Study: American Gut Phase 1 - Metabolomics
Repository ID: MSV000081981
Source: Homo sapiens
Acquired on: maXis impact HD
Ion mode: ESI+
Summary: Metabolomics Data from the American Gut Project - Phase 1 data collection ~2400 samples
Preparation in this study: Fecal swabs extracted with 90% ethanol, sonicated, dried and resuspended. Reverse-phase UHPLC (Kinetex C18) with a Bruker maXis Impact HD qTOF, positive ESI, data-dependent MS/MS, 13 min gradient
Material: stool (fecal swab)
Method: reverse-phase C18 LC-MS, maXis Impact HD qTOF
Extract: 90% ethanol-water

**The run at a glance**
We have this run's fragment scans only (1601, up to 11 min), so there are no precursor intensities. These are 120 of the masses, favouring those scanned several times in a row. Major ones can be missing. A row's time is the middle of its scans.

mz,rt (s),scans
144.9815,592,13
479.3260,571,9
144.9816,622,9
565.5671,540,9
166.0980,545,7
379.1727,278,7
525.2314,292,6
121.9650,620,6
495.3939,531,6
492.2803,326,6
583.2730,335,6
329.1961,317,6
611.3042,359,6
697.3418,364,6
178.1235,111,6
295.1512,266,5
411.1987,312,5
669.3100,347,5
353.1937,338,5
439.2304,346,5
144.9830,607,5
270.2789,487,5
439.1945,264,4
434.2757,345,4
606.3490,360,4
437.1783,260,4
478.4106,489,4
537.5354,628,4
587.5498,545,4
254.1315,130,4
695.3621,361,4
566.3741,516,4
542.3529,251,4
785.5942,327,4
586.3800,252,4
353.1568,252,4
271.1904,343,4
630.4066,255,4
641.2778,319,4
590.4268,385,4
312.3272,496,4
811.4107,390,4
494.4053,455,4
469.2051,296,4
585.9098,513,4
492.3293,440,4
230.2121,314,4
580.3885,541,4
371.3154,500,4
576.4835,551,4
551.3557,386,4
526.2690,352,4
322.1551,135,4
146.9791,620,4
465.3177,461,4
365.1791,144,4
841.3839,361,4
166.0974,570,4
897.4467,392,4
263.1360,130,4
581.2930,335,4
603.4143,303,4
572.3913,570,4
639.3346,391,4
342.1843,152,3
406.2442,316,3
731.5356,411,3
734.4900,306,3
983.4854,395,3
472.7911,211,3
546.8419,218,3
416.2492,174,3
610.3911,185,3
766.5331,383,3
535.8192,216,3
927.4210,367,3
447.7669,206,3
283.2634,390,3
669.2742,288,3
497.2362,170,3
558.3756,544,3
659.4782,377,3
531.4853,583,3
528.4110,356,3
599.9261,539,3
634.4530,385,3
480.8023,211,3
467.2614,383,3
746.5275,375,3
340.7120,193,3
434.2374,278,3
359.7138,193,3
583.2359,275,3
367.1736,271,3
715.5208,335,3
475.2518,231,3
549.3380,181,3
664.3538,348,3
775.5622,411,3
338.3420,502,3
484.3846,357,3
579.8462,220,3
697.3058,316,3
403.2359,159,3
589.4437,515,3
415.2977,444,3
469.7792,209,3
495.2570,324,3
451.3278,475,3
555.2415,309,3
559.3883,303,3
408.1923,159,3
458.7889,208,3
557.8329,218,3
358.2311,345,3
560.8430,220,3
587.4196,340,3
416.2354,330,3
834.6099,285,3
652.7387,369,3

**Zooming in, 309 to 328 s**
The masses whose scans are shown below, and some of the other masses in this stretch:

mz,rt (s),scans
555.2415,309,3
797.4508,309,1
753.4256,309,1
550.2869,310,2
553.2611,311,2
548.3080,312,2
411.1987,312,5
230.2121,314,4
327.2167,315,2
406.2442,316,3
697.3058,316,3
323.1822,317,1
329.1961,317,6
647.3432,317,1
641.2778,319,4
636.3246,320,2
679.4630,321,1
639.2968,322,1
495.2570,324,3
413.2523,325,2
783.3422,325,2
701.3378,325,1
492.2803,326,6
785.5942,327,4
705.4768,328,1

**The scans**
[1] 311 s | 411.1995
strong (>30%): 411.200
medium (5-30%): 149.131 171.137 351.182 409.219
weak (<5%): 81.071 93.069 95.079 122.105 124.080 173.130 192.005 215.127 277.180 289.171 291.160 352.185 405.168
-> The ion is C19H32NaO8+. This scan alone may not settle the call.

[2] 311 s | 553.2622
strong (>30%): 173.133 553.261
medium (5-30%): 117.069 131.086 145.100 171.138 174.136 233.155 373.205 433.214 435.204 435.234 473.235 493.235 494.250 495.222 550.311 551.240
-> Fragments: 435.234 C22H36NaO7+, 373.205 C15H33O10+, 173.133 C13H17+, 171.138 C10H19O2+, 131.086 C10H11+, 117.069 C9H9+. Best ion formula, uncertain: C26H42NaO11+.

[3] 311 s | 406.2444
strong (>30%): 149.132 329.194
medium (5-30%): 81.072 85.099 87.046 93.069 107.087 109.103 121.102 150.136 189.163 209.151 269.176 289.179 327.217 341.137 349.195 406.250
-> Best ion formula, uncertain: C19H36NO8+. This scan alone may not settle the call.

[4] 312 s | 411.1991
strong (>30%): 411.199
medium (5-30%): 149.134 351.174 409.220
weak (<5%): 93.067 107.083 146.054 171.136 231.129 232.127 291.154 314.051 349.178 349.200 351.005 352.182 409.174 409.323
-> The ion is C19H32NaO8+. This scan alone may not settle the call.

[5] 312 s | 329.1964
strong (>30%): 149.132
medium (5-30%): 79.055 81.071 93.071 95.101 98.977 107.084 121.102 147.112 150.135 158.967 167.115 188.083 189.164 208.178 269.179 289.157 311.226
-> The ion is C17H29O6+. This scan alone may not settle the call.

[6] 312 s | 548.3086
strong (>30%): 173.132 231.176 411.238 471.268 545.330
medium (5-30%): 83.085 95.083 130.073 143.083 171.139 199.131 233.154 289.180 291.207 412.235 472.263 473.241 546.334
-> Best ion formula, uncertain: C26H46NO11+. This scan alone may not settle the call.

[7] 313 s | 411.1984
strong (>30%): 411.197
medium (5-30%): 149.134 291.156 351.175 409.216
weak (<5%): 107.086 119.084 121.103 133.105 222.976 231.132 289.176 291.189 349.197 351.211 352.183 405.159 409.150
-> Best ion formula, uncertain: C19H32NaO8+. This scan alone may not settle the call.

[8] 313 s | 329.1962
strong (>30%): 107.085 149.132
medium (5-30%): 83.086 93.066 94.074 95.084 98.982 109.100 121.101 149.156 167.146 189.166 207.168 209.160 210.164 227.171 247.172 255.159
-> Peaks explained: 149.132 C11H17+, 121.101 C9H13+, 107.085 C8H11+. Ion C17H29O6+, likely [M+H]+ of C17H28O6; structure open.

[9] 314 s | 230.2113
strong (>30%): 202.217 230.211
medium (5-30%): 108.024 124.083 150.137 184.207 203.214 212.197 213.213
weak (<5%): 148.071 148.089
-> The ion is C13H28NO2+. This scan alone may not settle the call.

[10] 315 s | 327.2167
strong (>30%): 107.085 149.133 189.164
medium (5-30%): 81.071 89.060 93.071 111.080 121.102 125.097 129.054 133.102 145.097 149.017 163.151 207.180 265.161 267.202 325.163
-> Fragments: 189.164 C14H21+, 149.133 C11H17+, 107.085 C8H11+, 93.071 C7H9+. Best ion formula, uncertain: C18H31O5+.

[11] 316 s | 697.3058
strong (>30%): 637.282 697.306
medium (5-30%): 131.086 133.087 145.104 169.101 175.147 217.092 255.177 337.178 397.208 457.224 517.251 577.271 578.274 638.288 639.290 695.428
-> Best ion formula, uncertain: C32H50NaO15+. This scan alone may not settle the call.

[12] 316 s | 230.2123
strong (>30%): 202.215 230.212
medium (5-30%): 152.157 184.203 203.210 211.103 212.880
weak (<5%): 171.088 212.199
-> Ion C13H28NO2+, likely [M+H]+ of C13H27NO2; structure open. This scan alone may not settle the call.

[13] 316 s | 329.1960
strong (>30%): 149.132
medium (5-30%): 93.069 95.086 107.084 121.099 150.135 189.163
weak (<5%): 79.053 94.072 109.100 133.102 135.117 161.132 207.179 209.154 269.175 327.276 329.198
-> Assigned product ions: 189.163 C14H21+, 149.132 C11H17+. Ion C17H29O6+, likely [M+H]+ of C17H28O6; structure open.

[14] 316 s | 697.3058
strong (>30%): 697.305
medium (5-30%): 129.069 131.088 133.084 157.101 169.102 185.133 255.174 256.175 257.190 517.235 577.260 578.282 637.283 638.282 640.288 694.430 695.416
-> Best ion formula, uncertain: C32H50NaO15+. This scan alone may not settle the call.

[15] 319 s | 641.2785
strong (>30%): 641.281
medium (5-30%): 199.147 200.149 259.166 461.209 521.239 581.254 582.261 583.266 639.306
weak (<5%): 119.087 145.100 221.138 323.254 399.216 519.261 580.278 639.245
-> Best ion formula, uncertain: C29H46NaO14+. This scan alone may not settle the call.

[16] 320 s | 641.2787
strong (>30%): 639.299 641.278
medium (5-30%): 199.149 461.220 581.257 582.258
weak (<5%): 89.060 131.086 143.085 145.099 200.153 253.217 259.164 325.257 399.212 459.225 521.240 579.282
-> Best ion formula, uncertain: C29H46NaO14+. This scan alone may not settle the call.

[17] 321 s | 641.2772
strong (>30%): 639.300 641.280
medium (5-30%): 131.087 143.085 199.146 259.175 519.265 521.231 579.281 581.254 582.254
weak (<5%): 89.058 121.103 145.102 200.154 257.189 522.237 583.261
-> Best ion formula, uncertain: C29H46NaO14+. This scan alone may not settle the call.

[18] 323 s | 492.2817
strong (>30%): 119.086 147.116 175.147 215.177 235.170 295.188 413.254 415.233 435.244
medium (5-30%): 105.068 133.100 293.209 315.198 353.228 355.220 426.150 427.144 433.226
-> The ion is C23H42NO10+. This scan alone may not settle the call.

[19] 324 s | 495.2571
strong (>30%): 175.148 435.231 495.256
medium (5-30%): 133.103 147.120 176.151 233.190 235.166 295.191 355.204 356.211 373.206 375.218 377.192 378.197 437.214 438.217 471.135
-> Best ion formula, uncertain: C26H39O9+. This scan alone may not settle the call.

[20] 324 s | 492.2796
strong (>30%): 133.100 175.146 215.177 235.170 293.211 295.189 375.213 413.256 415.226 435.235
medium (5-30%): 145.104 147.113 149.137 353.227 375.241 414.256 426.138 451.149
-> The ion is C23H42NO10+. This scan alone may not settle the call.

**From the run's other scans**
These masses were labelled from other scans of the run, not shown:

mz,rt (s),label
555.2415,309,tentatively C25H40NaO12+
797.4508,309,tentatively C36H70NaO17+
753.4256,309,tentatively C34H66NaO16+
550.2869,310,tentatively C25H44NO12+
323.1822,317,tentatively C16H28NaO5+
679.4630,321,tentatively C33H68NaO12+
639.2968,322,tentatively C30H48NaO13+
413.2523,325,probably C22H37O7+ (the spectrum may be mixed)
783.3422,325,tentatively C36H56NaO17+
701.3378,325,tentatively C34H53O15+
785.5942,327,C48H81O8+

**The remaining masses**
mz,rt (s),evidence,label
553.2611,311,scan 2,tentatively C26H42NaO11+
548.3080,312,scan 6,tentatively C26H46NO11+
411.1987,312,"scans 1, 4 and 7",probably C19H32NaO8+
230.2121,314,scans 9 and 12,probably C13H27NO2 [M+H]+
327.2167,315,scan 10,tentatively C18H31O5+
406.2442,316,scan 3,tentatively C19H36NO8+
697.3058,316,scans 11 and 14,tentatively C32H50NaO15+
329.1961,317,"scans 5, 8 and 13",probably C17H28O6 [M+H]+
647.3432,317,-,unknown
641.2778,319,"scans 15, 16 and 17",tentatively C29H46NaO14+
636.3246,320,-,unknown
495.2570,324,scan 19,tentatively C26H39O9+
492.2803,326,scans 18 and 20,probably C23H42NO10+
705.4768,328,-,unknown